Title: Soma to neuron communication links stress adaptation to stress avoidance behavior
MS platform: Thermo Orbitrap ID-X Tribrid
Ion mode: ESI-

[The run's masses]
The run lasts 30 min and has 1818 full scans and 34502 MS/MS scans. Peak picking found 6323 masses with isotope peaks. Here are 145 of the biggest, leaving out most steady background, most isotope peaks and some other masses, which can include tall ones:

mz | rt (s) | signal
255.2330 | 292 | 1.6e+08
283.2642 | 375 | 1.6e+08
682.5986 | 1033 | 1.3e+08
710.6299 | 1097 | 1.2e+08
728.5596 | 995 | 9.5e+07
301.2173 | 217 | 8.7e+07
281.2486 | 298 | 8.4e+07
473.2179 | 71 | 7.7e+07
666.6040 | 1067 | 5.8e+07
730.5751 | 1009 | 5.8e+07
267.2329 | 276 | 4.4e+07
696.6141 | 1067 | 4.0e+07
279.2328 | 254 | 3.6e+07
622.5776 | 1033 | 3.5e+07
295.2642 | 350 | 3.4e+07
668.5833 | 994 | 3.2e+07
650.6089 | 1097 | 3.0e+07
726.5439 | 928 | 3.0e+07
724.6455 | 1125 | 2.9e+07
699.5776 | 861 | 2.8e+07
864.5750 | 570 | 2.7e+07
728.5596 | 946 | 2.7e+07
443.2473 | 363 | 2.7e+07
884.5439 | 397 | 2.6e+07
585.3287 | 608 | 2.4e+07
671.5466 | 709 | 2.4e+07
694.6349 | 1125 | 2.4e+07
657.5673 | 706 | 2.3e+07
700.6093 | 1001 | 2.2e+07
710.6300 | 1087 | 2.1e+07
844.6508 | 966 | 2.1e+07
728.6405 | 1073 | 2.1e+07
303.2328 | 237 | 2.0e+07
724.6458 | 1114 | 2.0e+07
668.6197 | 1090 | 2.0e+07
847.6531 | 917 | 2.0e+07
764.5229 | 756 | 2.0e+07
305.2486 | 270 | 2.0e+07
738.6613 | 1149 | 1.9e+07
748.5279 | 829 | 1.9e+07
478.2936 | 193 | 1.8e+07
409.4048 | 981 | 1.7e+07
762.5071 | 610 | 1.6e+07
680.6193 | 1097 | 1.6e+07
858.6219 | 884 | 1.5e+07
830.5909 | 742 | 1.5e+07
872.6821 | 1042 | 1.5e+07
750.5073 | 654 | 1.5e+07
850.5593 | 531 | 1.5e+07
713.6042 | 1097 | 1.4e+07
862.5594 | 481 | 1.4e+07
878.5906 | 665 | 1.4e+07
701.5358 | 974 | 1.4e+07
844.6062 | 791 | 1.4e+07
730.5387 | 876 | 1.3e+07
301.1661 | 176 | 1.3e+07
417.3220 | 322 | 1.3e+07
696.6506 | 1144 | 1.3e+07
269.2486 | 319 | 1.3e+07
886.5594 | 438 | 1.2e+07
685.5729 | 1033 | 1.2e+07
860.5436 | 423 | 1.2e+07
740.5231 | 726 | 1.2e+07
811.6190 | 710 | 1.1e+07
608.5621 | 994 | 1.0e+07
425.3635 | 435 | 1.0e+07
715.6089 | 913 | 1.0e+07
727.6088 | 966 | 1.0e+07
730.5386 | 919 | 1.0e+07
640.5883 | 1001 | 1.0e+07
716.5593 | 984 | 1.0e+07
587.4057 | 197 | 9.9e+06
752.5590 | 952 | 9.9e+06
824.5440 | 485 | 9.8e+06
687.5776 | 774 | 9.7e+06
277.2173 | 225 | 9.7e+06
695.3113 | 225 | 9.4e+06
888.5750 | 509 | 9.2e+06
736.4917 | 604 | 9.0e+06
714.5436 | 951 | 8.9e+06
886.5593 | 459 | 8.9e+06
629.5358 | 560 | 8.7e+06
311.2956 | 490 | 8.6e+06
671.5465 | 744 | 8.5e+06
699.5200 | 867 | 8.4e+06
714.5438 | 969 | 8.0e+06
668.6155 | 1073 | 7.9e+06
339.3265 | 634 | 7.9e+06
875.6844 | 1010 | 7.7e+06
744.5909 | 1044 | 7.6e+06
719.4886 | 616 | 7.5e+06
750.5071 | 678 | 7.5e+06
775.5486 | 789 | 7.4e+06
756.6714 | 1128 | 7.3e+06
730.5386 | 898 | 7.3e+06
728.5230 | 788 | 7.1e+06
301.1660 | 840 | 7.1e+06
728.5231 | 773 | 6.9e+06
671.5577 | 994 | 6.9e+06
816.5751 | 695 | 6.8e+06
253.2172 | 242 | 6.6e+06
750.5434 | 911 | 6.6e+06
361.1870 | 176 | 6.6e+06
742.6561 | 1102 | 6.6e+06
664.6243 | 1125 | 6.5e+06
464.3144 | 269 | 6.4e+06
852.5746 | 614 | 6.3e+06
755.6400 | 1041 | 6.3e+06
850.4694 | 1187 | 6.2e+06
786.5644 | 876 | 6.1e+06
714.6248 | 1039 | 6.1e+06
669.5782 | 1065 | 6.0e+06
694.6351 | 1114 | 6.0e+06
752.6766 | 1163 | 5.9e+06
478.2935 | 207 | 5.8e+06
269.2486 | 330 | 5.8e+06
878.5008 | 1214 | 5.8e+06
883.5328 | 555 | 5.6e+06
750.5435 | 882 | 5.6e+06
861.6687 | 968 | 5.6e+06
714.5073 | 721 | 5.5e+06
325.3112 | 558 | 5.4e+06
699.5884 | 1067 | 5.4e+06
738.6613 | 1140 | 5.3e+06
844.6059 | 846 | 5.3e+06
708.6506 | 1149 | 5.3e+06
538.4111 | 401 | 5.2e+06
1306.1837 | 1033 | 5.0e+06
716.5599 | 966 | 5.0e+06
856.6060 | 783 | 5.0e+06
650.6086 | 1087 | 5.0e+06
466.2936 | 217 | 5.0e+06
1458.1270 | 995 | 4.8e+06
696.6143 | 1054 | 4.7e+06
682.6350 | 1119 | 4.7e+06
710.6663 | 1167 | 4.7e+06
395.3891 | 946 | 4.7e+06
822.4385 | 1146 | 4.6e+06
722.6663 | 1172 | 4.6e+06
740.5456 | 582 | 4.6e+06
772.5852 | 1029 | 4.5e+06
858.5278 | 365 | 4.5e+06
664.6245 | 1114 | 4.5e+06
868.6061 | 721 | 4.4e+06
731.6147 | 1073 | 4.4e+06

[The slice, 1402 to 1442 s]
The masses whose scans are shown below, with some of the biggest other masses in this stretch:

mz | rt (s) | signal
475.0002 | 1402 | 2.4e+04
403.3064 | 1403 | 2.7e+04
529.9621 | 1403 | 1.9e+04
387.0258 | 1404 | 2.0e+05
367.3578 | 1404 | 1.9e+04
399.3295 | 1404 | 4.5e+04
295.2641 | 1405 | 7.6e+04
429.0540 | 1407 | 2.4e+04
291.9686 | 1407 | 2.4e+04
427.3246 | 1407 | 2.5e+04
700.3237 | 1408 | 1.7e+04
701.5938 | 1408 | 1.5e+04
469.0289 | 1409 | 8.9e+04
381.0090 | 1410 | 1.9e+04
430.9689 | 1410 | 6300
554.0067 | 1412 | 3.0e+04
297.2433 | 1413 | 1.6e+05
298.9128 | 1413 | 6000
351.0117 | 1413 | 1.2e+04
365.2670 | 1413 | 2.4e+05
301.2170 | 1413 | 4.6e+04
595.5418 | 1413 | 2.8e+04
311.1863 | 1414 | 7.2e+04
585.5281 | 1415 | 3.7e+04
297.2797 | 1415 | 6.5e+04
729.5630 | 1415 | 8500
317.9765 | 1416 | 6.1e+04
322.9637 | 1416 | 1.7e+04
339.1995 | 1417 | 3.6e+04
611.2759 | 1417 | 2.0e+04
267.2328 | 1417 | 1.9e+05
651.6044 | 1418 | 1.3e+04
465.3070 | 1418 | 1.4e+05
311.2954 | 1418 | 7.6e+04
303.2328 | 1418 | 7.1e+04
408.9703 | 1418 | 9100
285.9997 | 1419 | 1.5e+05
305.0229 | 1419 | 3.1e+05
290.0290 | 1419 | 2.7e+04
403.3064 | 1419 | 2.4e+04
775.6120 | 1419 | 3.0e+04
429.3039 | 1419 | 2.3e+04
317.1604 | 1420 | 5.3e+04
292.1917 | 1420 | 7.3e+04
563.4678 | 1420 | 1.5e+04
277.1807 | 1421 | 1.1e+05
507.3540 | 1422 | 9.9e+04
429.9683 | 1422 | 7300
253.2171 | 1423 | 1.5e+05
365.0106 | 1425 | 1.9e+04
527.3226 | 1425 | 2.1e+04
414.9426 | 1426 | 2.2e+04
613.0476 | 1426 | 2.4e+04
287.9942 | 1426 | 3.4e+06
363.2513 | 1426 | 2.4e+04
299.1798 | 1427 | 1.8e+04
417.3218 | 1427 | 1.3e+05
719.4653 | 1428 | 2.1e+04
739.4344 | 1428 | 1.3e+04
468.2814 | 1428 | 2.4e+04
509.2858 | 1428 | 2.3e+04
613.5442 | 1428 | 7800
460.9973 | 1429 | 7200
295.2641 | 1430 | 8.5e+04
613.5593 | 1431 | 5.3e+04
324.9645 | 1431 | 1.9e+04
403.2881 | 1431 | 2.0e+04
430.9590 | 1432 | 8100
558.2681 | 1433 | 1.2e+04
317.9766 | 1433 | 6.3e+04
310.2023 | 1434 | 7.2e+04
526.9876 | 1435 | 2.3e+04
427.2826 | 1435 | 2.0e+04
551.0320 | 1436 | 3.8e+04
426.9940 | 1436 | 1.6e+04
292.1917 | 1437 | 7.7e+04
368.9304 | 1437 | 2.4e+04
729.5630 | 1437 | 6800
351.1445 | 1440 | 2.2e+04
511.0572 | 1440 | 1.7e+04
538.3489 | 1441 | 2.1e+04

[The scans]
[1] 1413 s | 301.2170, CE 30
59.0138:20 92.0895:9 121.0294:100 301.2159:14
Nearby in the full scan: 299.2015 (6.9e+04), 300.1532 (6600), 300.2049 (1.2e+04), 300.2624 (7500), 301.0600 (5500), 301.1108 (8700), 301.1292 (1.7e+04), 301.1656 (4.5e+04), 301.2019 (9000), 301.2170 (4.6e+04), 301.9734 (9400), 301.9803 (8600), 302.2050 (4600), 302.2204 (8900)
Ion C20H29O2-, likely [M-H]- of C20H30O2; structure open. The spectrum may be mixed.
Fragment ions:
  59.0138 C2H3O2-
  121.0294 C7H5O2-
  301.2159 precursor

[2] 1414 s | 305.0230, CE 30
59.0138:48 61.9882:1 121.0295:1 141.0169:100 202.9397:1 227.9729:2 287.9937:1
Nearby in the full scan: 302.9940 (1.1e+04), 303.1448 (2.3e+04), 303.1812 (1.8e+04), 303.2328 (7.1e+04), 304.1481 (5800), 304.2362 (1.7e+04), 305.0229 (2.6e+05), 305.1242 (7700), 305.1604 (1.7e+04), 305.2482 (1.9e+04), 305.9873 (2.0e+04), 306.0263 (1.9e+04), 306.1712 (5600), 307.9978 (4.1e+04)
Probably not a sample metabolite as such: salt cluster ion, C8H12O8Na3-.

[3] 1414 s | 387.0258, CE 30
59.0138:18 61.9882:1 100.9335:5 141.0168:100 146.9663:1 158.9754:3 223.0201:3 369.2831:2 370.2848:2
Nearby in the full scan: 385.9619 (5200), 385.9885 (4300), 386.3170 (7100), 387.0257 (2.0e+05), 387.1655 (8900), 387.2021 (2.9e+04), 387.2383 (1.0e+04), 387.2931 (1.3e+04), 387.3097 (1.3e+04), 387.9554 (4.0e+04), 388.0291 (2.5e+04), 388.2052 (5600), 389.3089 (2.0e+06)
Probably not a sample metabolite as such: salt cluster ion, C10H15O10Na4-.

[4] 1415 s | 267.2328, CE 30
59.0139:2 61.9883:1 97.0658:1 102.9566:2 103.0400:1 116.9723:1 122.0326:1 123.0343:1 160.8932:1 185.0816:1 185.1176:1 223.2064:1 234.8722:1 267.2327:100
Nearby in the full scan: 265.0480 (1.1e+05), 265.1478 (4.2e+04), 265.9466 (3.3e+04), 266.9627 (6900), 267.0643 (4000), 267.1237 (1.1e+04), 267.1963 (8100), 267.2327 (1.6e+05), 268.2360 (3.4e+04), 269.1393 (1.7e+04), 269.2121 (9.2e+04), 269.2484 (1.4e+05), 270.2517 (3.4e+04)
Best ion formula, uncertain: C17H31O2-.

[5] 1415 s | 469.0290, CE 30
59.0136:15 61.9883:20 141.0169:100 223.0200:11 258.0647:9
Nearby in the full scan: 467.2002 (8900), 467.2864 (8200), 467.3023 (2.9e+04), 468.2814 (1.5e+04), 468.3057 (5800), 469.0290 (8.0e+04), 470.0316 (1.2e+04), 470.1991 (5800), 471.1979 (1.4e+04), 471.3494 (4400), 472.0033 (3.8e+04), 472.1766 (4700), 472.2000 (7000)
Probably not a sample metabolite as such: salt cluster ion, C12H18O12Na5-.

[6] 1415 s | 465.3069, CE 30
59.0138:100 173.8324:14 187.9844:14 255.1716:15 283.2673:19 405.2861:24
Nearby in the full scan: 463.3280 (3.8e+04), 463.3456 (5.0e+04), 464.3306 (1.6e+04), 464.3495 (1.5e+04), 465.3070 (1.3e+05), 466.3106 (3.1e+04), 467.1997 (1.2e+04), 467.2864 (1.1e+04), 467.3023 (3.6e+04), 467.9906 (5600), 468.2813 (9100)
Precursor loses C2H4O2 to 405.2861. Formula: undetermined. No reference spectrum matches.

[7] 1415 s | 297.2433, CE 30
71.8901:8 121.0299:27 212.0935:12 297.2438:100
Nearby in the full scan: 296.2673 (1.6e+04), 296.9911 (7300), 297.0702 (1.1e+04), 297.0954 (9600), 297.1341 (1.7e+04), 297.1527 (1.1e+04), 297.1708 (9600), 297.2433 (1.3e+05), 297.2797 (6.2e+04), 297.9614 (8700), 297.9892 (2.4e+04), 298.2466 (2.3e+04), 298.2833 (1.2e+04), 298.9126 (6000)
Best ion formula, uncertain: C18H33O3-. The spectrum may be mixed.

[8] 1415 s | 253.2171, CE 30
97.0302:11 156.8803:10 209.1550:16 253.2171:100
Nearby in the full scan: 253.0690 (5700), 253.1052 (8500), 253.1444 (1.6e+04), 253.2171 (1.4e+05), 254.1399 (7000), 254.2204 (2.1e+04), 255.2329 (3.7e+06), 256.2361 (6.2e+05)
Ion C16H29O2-, likely [M-H]- of C16H30O2; structure open.
Fragment ions:
  97.0302 C5H5O2-
  209.1550 C13H21O2- (loss of C3H8)
  253.2171 precursor

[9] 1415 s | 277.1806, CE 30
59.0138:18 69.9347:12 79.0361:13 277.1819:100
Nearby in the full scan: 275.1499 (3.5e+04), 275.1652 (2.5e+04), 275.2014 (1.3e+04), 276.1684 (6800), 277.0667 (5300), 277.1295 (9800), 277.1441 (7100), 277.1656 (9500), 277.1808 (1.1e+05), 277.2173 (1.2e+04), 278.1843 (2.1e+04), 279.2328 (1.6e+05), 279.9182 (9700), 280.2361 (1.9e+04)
The ion is C17H25O3-.

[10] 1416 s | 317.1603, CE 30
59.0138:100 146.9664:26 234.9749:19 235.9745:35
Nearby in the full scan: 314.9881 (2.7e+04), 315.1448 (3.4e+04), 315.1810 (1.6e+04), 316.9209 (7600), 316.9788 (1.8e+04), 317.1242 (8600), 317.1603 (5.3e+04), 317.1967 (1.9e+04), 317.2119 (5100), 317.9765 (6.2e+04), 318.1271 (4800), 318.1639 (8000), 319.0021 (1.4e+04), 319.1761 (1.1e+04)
Best ion formula, uncertain: C15H25O7-. A better scan would help confirm this. The spectrum may be mixed.
Fragment ions:
  59.0138 C2H3O2-

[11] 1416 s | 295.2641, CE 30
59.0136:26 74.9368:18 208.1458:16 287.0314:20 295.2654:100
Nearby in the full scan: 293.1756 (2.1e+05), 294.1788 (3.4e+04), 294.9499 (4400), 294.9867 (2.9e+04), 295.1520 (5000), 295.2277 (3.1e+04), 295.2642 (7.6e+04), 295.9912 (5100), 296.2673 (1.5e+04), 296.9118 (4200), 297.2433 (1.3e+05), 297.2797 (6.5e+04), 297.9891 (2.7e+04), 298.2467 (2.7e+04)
The ion is C19H35O2-. A better scan would help confirm this.

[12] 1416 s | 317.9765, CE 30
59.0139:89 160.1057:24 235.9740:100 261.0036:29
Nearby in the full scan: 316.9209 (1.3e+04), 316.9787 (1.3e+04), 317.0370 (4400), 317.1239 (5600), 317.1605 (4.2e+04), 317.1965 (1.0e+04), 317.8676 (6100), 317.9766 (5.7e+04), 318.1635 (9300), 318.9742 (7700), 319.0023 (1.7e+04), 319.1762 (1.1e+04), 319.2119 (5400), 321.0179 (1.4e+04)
Probably not a sample metabolite as such: salt cluster ion, C6H11NO8PNaK-. A better scan would help confirm this.

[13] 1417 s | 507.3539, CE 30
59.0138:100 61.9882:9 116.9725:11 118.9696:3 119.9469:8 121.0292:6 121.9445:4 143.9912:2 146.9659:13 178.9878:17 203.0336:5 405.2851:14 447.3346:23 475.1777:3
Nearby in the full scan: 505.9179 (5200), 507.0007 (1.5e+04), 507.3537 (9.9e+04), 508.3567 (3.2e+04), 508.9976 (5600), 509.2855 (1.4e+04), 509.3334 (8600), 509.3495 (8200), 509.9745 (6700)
Formula: undetermined. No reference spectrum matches.

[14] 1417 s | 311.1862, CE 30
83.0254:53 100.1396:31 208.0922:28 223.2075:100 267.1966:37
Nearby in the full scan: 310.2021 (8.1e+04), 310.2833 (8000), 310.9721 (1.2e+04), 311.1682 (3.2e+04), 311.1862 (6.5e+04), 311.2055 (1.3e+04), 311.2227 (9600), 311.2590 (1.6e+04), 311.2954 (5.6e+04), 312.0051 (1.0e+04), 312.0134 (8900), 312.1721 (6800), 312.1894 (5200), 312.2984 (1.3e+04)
Best ion formula, uncertain: C17H27O5-. The spectrum may be mixed.
Chance of each structure for C17H28O5 [M-H]-:
  COC(C)(C)CCCC(C)CC=C(C(=O)O)C(C)=CC(=O)O 0.48
  5-oxo-2-(1-oxododecan-2-yl)oxolane-2-carboxylic acid, CCCCCCCCCCC(C=O)C1(C(=O)O)CCC(=O)O1 0.05
  something else 0.47
Fragment ions:
  223.2075 C15H27O- (loss of C2O4)
  267.1966 C16H27O3- (loss of CO2)

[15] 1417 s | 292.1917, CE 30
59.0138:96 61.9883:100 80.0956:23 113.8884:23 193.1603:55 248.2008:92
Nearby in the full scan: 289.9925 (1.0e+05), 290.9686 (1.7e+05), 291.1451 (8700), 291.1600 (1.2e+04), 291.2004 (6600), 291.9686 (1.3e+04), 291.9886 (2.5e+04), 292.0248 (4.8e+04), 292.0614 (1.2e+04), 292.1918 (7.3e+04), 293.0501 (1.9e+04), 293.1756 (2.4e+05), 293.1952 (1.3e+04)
Best ion formula, uncertain: C17H26NO3-. Another ion of the same compound would help confirm this. The spectrum may be mixed.
Fragment ions:
  59.0138 C2H3O2-
  193.1603 C13H21O- (loss of C4H5NO2)

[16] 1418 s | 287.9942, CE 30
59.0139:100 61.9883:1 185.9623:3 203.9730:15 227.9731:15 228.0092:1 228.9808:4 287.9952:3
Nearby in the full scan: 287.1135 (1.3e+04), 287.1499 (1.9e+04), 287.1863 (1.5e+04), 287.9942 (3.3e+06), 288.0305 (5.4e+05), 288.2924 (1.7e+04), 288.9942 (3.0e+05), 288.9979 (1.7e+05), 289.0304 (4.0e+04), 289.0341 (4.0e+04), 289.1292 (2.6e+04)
Precursor loses C2H4O2 to 227.9731. Candidate ion formulas, none certain: C8H8N3O5P2-, score 0.69. If right, neutral C8H9N3O5P2, [M-H]-. Under C8H8N3O5P2-: assigned product ions: 227.9731 C6H4N3O3P2-, 203.9730 C4H4N3O3P2-, 59.0139 C2H3O2-. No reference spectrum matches.

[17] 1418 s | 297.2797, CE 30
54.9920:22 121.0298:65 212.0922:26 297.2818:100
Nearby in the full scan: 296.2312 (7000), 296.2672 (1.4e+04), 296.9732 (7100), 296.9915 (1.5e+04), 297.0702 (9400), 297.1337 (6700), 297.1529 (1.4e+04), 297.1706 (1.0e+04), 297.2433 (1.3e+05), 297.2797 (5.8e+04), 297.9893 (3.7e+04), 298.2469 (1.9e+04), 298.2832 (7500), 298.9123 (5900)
Best ion formula, uncertain: C19H37O2-. The spectrum may be mixed.

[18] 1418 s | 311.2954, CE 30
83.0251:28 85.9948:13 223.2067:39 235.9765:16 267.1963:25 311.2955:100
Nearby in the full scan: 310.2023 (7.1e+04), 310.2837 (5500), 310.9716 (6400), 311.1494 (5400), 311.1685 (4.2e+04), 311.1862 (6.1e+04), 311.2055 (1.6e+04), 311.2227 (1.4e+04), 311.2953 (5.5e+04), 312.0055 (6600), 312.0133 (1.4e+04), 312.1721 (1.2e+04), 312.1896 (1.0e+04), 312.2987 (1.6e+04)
Ion C20H39O2-, likely [M-H]- of C20H40O2; structure open. The spectrum may be mixed.

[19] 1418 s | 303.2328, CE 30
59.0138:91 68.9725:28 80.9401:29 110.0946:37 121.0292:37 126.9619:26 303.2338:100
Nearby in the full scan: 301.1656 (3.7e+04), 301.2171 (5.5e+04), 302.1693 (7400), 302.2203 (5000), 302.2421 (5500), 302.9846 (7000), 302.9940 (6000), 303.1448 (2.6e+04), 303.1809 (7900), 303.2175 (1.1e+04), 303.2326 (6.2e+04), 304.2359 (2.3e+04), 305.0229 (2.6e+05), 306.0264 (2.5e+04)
Best ion formula, uncertain: C20H31O2-.
Fragment ions:
  59.0138 C2H3O2-
  121.0292 C7H5O2-
  303.2338 precursor

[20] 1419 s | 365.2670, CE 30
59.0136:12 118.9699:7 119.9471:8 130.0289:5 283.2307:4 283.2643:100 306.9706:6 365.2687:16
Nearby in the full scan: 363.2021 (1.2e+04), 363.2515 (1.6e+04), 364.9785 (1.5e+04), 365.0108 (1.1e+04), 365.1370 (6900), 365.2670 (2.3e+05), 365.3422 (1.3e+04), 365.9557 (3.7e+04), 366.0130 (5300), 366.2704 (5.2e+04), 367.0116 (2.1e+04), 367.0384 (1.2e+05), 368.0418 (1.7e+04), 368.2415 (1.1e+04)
Best ion formula, uncertain: C20H38NaO4-. Another ion of the same compound would help confirm this.
Fragment ions:
  59.0136 C2H3O2-
  283.2643 C18H35O2- (loss of C2H3NaO2)
  365.2687 precursor

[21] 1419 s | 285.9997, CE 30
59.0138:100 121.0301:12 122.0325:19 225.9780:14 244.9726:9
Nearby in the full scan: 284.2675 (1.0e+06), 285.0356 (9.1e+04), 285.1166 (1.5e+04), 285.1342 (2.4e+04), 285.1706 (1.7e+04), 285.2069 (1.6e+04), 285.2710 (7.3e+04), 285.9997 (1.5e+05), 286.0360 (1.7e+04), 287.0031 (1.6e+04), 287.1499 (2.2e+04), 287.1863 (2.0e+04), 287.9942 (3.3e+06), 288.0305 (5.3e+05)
Precursor loses C2H4O2 to 225.9780. Formula: undetermined. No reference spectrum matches.

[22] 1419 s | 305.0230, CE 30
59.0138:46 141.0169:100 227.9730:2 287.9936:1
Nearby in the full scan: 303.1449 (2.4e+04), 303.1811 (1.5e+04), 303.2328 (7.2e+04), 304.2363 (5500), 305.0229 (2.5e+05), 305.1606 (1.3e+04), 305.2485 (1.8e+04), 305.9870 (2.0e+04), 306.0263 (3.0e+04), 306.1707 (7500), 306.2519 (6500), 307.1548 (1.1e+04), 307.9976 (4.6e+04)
Probably not a sample metabolite as such: salt cluster ion, C8H12O8Na3-.

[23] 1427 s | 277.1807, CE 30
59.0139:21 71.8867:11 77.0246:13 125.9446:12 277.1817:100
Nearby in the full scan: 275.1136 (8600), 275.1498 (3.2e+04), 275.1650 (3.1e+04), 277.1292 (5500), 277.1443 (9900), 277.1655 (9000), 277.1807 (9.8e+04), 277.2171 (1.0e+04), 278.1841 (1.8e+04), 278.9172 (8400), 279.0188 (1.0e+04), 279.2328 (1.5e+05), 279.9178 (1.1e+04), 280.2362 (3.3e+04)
The ion is C17H25O3-.
Fragment ions:
  59.0139 C2H3O2-
  77.0246 C2H5O3-
  277.1817 precursor

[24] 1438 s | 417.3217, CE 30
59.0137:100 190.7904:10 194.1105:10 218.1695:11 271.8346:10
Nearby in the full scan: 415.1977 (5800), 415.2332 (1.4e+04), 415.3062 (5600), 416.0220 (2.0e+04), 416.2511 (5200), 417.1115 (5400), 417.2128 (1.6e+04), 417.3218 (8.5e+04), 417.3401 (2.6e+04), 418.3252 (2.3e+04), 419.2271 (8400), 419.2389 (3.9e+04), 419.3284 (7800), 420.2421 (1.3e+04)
Best ion formula, uncertain: C23H45O6-.
Fragment ions:
  59.0137 C2H3O2-

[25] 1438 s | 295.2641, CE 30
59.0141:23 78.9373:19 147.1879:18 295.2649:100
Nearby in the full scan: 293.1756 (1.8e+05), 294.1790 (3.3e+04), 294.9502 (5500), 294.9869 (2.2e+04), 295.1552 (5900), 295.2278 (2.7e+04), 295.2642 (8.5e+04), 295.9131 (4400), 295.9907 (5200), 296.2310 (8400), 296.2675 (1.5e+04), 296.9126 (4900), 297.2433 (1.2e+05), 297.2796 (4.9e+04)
Best ion formula, uncertain: C19H35O2-.

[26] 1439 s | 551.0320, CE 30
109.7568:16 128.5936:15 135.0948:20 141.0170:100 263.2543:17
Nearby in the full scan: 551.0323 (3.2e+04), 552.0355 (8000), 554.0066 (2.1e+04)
Probably not a sample metabolite as such: salt cluster ion, C14H21O14Na6-. A better scan would help confirm this.

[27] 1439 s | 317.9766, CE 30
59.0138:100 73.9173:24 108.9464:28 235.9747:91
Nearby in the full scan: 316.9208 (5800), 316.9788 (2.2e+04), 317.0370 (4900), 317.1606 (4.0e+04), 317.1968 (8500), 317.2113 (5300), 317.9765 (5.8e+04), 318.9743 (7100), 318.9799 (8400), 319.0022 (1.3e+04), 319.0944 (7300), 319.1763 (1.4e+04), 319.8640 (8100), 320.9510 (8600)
Reads as inorganic or metal-containing ion.

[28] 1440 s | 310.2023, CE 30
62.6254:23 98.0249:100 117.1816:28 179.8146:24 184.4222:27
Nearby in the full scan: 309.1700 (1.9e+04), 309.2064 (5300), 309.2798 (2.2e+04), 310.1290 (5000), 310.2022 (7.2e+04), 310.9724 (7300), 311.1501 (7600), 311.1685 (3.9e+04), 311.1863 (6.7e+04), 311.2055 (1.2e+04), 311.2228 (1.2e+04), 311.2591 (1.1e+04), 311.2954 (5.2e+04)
Best ion formula, uncertain: C17H28NO4-. A better scan would help confirm this. Much of the strong signal is not assigned to this ion.

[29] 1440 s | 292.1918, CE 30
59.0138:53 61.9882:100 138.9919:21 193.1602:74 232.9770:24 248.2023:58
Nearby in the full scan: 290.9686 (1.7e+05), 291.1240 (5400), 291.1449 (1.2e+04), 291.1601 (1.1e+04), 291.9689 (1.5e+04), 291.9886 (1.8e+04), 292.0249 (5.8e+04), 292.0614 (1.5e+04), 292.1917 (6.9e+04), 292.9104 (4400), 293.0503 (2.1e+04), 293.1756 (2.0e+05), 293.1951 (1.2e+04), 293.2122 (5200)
Best ion formula, uncertain: C17H26NO3-. Another ion of the same compound would help confirm this. The spectrum may be mixed.
Fragment ions:
  59.0138 C2H3O2-
  193.1602 C13H21O- (loss of C4H5NO2)
  248.2023 C16H26NO- (loss of CO2)

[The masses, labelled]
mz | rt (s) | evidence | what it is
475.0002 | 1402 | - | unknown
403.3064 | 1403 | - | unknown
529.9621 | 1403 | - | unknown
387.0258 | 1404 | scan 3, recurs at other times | probably a salt cluster ion (perhaps background, or a peak's tail)
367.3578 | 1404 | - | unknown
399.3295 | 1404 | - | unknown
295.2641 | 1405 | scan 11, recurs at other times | probably C19H35O2- (perhaps background, or a peak's tail)
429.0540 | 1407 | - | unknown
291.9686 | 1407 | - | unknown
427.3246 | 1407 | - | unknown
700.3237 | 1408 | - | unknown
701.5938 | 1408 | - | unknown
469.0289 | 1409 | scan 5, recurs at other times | probably a salt cluster ion (perhaps background, or a peak's tail)
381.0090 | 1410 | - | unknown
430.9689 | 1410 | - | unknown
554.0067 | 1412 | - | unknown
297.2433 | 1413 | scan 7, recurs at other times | tentatively C18H33O3- (the spectrum may be mixed) (perhaps background, or a peak's tail)
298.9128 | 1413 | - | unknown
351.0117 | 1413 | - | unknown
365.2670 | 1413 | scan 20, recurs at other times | tentatively C20H38NaO4- (perhaps background, or a peak's tail)
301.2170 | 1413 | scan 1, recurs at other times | probably C20H30O2 [M-H]- (the spectrum may be mixed) (perhaps background, or a peak's tail)
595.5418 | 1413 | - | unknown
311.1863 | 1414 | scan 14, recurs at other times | tentatively C17H27O5- (the spectrum may be mixed) (perhaps background, or a peak's tail)
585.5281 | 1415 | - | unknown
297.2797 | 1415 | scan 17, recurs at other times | tentatively C19H37O2- (the spectrum may be mixed) (perhaps background, or a peak's tail)
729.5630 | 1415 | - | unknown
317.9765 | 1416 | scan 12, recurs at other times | probably a salt cluster ion (perhaps background, or a peak's tail)
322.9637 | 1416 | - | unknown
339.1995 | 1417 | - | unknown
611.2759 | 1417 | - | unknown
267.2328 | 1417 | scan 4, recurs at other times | tentatively C17H31O2- (perhaps background, or a peak's tail)
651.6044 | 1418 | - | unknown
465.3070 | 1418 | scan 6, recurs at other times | unknown (perhaps background, or a peak's tail)
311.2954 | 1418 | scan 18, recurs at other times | probably C20H40O2 [M-H]- (the spectrum may be mixed) (perhaps background, or a peak's tail)
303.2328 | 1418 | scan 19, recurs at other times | tentatively C20H31O2- (perhaps background, or a peak's tail)
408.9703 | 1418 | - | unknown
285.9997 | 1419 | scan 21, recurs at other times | unknown (perhaps background, or a peak's tail)
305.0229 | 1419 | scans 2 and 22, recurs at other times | probably a salt cluster ion (perhaps background, or a peak's tail)
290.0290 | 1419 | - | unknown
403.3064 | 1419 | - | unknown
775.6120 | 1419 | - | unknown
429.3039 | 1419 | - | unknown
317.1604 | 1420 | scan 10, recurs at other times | tentatively C15H25O7- (the spectrum may be mixed) (perhaps background, or a peak's tail)
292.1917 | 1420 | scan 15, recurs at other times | tentatively C17H26NO3- (the spectrum may be mixed) (perhaps background, or a peak's tail)
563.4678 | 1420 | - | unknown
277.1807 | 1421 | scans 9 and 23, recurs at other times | probably C17H25O3- (perhaps background, or a peak's tail)
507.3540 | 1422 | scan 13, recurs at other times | unknown (perhaps background, or a peak's tail)
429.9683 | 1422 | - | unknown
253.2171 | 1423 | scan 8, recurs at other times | probably C16H30O2 [M-H]- (perhaps background, or a peak's tail)
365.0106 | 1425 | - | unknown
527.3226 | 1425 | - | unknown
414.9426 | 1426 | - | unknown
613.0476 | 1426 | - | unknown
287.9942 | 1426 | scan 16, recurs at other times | unknown (perhaps background, or a peak's tail)
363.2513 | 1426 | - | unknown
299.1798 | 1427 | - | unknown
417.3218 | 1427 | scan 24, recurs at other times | tentatively C23H45O6- (perhaps background, or a peak's tail)
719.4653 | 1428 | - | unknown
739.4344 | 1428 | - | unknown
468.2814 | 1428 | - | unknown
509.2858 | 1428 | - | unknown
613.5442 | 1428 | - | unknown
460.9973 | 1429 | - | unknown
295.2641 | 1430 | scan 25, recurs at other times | tentatively C19H35O2- (perhaps background, or a peak's tail)
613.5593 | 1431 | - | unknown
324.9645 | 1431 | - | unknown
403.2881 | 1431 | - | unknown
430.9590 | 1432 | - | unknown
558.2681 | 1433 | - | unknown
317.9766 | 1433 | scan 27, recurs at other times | probably an inorganic or metal-containing ion (perhaps background, or a peak's tail)
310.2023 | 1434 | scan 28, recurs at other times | tentatively C17H28NO4- (the spectrum may be mixed) (perhaps background, or a peak's tail)
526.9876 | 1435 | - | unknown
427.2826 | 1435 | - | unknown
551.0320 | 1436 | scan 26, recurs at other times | probably a salt cluster ion (perhaps background, or a peak's tail)
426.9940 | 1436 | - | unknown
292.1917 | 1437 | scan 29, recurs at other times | tentatively C17H26NO3- (the spectrum may be mixed) (perhaps background, or a peak's tail)
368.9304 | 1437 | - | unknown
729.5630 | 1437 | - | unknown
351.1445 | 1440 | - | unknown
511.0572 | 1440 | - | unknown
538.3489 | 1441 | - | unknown